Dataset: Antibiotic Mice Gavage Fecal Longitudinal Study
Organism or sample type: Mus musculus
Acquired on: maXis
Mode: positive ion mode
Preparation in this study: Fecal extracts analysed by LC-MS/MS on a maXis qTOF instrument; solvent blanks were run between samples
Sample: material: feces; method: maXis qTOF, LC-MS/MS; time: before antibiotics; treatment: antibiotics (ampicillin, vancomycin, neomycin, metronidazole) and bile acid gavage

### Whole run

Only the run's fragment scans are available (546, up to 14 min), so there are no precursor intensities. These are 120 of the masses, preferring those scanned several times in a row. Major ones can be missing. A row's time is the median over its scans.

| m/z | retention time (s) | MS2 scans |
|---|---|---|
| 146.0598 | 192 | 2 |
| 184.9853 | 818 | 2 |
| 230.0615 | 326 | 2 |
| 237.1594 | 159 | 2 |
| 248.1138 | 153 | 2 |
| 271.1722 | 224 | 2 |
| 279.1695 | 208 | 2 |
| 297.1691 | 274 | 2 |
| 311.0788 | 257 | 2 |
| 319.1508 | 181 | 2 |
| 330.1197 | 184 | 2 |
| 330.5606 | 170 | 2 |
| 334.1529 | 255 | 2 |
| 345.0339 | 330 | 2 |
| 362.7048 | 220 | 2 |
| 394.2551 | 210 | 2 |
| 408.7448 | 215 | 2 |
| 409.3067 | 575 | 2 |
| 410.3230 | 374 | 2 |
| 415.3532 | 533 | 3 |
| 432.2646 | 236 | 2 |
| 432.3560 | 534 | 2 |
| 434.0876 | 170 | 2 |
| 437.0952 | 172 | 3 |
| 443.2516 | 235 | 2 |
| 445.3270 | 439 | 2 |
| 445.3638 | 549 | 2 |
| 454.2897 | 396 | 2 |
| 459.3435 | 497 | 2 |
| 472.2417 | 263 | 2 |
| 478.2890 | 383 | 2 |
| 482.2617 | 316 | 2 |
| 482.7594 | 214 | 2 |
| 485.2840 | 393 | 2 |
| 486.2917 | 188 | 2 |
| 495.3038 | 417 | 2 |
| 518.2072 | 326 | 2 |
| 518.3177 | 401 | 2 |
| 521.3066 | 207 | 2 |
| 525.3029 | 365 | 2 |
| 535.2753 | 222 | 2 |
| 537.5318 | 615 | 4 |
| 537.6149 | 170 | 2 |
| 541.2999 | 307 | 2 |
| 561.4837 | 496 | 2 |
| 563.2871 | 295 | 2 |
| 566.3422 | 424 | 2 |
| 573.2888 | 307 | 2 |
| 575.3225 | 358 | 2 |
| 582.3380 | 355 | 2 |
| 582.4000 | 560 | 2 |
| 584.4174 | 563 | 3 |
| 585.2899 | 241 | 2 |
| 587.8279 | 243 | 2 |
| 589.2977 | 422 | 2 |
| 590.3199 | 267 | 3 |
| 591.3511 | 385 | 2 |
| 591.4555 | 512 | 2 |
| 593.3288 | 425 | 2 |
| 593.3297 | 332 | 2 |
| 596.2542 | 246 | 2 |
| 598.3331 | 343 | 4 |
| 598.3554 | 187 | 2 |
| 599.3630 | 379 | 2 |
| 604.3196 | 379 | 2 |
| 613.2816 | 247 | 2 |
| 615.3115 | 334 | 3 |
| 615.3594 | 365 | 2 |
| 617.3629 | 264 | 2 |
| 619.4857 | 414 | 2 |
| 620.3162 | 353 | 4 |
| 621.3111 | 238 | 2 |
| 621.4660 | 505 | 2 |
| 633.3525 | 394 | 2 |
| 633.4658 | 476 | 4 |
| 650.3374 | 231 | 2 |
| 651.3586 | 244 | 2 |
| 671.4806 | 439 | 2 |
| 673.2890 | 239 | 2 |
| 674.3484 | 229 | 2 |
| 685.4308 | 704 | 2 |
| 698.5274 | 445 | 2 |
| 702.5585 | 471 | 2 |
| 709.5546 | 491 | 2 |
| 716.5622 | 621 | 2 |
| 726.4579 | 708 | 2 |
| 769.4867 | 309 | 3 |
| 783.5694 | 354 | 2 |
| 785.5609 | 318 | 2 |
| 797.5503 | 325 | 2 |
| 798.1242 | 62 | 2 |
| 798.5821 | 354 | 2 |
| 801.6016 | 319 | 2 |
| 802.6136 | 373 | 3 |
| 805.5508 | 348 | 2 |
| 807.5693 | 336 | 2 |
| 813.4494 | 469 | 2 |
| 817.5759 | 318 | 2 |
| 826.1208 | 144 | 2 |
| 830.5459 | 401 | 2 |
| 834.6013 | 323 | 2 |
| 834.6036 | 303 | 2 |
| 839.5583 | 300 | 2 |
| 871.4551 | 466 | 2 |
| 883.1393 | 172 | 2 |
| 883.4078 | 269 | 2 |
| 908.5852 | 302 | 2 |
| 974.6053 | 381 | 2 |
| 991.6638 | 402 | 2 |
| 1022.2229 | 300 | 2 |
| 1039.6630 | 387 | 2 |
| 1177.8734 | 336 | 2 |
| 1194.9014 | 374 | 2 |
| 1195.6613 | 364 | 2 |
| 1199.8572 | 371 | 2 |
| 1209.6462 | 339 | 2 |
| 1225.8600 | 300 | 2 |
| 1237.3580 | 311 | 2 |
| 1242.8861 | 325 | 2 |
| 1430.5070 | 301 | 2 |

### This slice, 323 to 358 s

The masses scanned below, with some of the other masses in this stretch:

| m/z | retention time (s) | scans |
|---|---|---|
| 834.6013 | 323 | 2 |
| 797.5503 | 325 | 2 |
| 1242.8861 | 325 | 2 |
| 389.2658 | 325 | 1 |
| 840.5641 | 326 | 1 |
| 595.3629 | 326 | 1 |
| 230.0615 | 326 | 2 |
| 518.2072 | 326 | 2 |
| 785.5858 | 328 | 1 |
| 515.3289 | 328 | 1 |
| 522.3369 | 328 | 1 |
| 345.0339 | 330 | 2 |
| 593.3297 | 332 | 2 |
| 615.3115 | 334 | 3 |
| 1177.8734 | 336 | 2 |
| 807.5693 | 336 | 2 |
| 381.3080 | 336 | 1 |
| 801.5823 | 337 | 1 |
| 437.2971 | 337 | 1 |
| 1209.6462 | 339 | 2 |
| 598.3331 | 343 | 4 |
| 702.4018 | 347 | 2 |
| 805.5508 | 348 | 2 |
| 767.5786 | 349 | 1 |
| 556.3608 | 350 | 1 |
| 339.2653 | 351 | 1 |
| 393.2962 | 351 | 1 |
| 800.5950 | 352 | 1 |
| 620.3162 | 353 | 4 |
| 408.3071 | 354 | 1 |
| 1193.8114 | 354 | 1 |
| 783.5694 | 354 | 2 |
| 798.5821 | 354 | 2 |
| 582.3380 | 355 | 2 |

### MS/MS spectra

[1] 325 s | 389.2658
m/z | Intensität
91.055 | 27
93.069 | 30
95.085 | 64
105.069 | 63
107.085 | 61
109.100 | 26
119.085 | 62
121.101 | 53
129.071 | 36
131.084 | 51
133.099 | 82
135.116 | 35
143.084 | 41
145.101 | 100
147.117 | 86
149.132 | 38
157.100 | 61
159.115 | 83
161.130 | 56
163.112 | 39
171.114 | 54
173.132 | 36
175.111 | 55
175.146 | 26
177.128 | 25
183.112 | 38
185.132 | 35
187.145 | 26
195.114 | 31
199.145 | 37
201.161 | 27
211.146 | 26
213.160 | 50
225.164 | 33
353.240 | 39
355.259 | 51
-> The ion is C24H37O4+.

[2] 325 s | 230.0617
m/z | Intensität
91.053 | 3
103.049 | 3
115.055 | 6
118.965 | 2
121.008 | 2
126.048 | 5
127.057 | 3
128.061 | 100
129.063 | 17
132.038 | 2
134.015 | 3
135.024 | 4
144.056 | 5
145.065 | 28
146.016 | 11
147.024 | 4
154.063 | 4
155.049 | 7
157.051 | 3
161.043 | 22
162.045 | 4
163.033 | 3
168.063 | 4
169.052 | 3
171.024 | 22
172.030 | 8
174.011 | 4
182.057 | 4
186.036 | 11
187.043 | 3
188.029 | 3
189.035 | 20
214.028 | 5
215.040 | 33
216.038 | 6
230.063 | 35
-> Best ion formula, uncertain: C13H12NOS+. The call may need more than this one scan. (p = 0.72).
Peak assignments:
  128.061 C10H8+•
  145.065 C10H9O+ (C3H3NS lost)
  155.049 C11H7O+ (C2H5NS lost)
  186.036 C11H8NS+ (C2H4O lost)
  215.040 C12H9NOS+•
  230.063 C13H12NOS+ precursor
Possible structures for C13H11NOS [M+H]+ (probability):
  2,4-dimethylbenzo[e][1,3]benzothiazol-5-ol, Cc1nc2c(s1)c(C)c(O)c1ccccc12: 0.32
  none of these: 0.68

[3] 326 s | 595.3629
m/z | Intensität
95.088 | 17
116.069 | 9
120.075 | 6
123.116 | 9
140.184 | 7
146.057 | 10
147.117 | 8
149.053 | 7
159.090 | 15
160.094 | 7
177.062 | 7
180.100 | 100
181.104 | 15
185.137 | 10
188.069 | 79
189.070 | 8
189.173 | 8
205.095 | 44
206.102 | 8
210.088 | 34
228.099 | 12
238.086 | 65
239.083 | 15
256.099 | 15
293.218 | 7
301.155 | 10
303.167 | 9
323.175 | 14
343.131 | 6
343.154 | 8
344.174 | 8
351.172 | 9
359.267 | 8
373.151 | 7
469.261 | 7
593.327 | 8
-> By mass alone: 147.117 C11H15+, 123.116 C9H15+. No confident formula. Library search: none.

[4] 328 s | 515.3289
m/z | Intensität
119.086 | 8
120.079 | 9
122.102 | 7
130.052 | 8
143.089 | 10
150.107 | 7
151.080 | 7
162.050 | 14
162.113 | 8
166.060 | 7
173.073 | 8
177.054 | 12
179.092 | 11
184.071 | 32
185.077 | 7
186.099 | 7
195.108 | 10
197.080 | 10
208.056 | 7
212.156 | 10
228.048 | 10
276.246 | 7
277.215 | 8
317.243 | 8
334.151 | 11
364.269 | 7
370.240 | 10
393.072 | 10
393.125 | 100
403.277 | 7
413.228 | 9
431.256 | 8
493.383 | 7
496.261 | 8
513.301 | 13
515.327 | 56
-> By mass alone: 162.113 C7H16NO3+, 119.086 C9H11+. No confident formula. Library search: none.

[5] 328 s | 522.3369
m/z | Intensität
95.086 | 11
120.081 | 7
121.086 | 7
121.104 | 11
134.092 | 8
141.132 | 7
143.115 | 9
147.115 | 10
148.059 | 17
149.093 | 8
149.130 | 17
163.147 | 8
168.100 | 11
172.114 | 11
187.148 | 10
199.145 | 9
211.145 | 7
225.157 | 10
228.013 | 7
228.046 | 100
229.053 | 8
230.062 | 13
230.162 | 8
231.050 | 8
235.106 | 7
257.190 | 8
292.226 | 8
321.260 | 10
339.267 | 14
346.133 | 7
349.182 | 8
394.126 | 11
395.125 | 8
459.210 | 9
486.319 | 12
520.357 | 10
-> By mass alone: 121.086 C5H13O3+, 120.081 C8H10N+, 95.086 C7H11+. No confident formula. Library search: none.

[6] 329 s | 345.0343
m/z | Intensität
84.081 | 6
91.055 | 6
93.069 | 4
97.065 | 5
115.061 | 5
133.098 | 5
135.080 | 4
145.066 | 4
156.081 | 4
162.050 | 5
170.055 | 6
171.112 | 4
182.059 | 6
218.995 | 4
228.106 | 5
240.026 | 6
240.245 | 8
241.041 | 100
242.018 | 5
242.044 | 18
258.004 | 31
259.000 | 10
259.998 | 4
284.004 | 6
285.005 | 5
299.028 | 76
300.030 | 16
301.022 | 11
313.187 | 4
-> C16H13N2O3S2+; most likely C16H12N2O3S2 as [M+H]+. No structure assigned. (p = 0.74).
Peak assignments:
  182.059 C12H8NO+ (C4H5NO2S2 lost)
  258.004 C13H8NOS2+ (C3H5NO2 lost)
  259.000 C12H7N2OS2+ (C4H6O2 lost)
  285.005 C15H9O2S2+ (CH4N2O lost)
  301.022 C15H11NO2S2+•
Possible structures for C16H12N2O3S2 [M+H]+ (probability):
  COc1ccc2c(ccc3nc(C4=NC(C(=O)O)CS4)sc32)c1 (in silico): 0.09
  O=C(O)C1CSC(C2=NC3=CC(C=c4cc(O)ccc4=C3)S2)=N1: 0.03
  none of these: 0.88

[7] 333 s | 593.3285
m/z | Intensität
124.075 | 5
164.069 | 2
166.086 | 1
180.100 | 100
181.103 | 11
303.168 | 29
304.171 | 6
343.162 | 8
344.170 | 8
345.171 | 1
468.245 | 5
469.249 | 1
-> Best ion formula, uncertain: C33H45N4O6+. This scan alone may not settle the call. (p = 0.73).
Peak assignments:
  124.075 C7H10NO+
  303.168 C17H23N2O3+
  343.162 C14H23N4O6+
Possible structures for C33H44N4O6 [M+H]+ (probability):
  Urobilinogen, CCC1=C(C)C(Cc2[nH]c(Cc3[nH]c(CC4NC(=O)C(C)=C4CC)c(C)c3CCC(=O)O)c(CCC(=O)O)c2C)NC1=O: 0.30
  none of these: 0.70

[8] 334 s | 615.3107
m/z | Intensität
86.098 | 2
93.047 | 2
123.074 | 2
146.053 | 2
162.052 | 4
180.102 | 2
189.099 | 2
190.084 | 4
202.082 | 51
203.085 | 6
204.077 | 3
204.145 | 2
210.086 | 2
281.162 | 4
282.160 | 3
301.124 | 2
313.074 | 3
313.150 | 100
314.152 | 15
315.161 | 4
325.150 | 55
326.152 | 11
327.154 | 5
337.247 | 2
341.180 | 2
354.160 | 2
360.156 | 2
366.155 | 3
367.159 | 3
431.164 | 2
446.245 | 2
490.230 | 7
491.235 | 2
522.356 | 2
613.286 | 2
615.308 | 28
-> Likely Urobilinogen, CCC1=C(C)C(Cc2[nH]c(Cc3[nH]c(CC4NC(=O)C(C)=C4CC)c(C)c3CCC(=O)O)c(CCC(=O)O)c2C)NC1=O (C33H44N4O6, [M+Na]+). (p = 0.71).
Peak assignments:
  202.082 C7H12N3O4+
  490.230 C26H33N3NaO5+ (C7H11NO lost)
  615.308 C33H44N4NaO6+ precursor
Possible structures for C33H44N4O6 [M+Na]+ (probability):
  Urobilinogen, CCC1=C(C)C(Cc2[nH]c(Cc3[nH]c(CC4NC(=O)C(C)=C4CC)c(C)c3CCC(=O)O)c(CCC(=O)O)c2C)NC1=O: 0.71
  CCC1=C(C)C(Cc2[nH]c(Cc3[nH]c(CC4NC(=O)C(CC)=C4C)c(C)c3CCC(=O)O)c(CCC(=O)O)c2C)NC1=O: 0.08
  none of these: 0.21

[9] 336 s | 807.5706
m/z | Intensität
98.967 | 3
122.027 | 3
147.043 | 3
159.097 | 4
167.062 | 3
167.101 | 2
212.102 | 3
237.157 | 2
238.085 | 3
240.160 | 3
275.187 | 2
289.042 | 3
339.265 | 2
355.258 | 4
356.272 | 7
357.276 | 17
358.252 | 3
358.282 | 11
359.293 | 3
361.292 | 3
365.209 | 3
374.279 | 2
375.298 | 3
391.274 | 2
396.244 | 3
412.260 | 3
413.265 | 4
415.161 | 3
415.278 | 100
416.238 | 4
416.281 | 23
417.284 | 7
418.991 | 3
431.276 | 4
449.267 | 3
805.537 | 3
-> Best ion formula, uncertain: C48H80NaO8+.

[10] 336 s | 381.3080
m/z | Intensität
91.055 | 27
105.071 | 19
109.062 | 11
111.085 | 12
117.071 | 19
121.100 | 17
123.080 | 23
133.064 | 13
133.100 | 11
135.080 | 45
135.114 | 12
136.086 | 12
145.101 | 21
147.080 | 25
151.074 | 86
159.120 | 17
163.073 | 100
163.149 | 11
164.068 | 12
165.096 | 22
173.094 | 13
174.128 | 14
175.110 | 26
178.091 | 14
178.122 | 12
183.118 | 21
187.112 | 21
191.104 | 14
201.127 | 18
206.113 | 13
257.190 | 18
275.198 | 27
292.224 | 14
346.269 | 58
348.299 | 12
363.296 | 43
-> Losses from the precursor: H2O to 363.296. By mass alone: 174.128 C12H16N+, 163.149 C12H19+, 145.101 C11H13+, 133.100 C10H13+, 121.100 C9H13+, 91.055 C7H7+. Often a marker: 91.055 (benzyl or tropylium); isomers are possible. No confident formula. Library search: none.

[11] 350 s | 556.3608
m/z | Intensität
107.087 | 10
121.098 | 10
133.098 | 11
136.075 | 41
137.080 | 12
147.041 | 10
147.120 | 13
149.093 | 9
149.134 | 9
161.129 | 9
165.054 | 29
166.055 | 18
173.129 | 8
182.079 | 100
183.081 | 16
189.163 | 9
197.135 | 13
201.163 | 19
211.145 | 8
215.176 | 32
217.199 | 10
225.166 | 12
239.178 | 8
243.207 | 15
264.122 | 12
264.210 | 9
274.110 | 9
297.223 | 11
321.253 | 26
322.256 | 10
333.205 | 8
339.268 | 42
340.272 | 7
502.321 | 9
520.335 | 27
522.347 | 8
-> [M+H]+ of C33H49NO6; probably Tyr-DCA, CC(CCC(=O)NC(Cc1ccc(O)cc1)C(=O)O)C1CCC2C3CCC4CC(O)CCC4(C)C3CC(O)C12C or a near isomer. (p = 0.89). Likely class: Steroids and steroid derivatives.
Peak assignments:
  136.075 C8H10NO+
  165.054 C9H9O3+
  189.163 C14H21+
  201.163 C15H21+
  239.178 C18H23+
  264.122 C14H18NO4+
  333.205 C20H29O4+
  339.268 C24H35O+
Possible structures for C33H49NO6 [M+H]+ (probability):
  Tyr-DCA, CC(CCC(=O)NC(Cc1ccc(O)cc1)C(=O)O)C1CCC2C3CCC4CC(O)CCC4(C)C3CC(O)C12C: 0.34
  Tyr-CDCA, CC(CCC(=O)NC(Cc1ccc(O)cc1)C(=O)O)C1CCC2C3C(O)CC4CC(O)CCC4(C)C3CCC12C: 0.05
  none of these: 0.61

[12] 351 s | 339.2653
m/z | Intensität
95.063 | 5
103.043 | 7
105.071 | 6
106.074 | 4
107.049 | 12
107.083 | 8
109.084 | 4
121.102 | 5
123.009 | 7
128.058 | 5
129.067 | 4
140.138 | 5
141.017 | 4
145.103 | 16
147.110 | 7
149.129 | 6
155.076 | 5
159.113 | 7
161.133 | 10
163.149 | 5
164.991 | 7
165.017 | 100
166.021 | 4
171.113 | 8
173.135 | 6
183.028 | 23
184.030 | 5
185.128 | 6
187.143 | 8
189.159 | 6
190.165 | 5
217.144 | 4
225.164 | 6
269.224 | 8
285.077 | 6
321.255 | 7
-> By mass alone: 161.133 C12H17+, 107.049 C7H7O+, 105.071 C8H9+. No confident formula. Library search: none.

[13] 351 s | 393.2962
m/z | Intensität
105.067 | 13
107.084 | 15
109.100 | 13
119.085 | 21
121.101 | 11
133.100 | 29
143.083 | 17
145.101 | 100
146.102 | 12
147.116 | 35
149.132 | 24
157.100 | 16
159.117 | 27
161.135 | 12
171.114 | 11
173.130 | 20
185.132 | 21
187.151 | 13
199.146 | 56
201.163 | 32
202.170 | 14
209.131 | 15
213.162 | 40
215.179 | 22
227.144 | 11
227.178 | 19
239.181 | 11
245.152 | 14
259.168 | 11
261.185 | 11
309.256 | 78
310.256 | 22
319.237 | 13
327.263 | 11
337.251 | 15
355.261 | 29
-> Tentatively Deoxycholic acid, CC(CCC(=O)O)C1CCC2C3CCC4CC(O)CCC4(C)C3CC(O)C12C or a related isomer (C24H40O4, [M+H]+).

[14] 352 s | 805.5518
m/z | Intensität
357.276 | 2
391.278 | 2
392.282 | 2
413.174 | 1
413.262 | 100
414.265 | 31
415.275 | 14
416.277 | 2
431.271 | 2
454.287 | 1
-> Best ion formula, uncertain: C48H76NaO8+. What was isolated is the M+2 isotope of that ion.

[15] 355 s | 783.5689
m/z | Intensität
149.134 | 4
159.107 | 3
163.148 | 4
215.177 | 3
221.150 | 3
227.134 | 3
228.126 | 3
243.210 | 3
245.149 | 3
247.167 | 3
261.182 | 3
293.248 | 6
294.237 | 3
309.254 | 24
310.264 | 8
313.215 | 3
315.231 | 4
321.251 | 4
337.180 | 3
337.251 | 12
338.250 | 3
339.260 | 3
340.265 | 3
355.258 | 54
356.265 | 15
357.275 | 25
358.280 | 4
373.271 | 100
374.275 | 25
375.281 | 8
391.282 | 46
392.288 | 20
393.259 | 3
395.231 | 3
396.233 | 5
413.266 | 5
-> Best ion formula, uncertain: C48H77O8+. What was isolated is the M+2 isotope of that ion.

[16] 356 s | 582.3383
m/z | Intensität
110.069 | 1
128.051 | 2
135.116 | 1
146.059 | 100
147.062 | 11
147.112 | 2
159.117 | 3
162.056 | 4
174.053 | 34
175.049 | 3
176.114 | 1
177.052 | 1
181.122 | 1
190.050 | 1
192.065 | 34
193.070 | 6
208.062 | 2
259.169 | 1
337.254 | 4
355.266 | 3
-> The ion is C34H48NO7+. This scan alone may not settle the call.

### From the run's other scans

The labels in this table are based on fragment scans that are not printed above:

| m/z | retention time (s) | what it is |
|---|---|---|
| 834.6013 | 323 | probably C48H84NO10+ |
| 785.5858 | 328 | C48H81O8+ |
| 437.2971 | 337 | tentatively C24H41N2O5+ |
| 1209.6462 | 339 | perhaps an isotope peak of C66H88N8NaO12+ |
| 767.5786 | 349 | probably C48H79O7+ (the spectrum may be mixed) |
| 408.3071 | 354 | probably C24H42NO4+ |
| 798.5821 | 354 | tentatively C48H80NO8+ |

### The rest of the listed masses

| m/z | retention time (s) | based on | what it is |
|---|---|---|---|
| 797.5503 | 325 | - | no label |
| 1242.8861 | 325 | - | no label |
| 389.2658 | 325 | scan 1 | probably C24H37O4+ |
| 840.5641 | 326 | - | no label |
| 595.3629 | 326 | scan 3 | no label |
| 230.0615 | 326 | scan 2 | tentatively C13H12NOS+ |
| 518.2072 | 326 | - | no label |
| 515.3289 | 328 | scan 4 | no label |
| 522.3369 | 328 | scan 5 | no label |
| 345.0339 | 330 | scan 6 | probably C16H12N2O3S2 [M+H]+ |
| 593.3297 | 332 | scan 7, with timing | probably [M+H]+ of the molecule that gives 615.3115 (likely Urobilinogen) |
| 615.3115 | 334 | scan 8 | likely Urobilinogen, C33H44N4O6 [M+Na]+ |
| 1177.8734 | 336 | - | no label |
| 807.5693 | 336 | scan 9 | tentatively C48H80NaO8+ |
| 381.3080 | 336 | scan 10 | no label |
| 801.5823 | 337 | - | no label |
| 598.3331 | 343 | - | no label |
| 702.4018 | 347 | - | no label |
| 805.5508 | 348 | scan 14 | perhaps an isotope peak of C48H76NaO8+ |
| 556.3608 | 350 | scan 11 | likely Tyr-DCA or an isomer, C33H49NO6 [M+H]+ |
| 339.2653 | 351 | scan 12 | no label |
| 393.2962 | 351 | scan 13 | tentatively Deoxycholic acid or an isomer, C24H40O4 [M+H]+ |
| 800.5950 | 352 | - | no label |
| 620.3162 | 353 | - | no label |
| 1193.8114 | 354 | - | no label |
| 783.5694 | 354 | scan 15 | perhaps an isotope peak of C48H77O8+ |
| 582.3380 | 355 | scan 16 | probably C34H48NO7+ |

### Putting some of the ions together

- At 334 s, 2 masses probably come from one molecule, likely Urobilinogen (C33H44N4O6): 615.3115 [M+Na]+ and 593.3297 [M+H]+.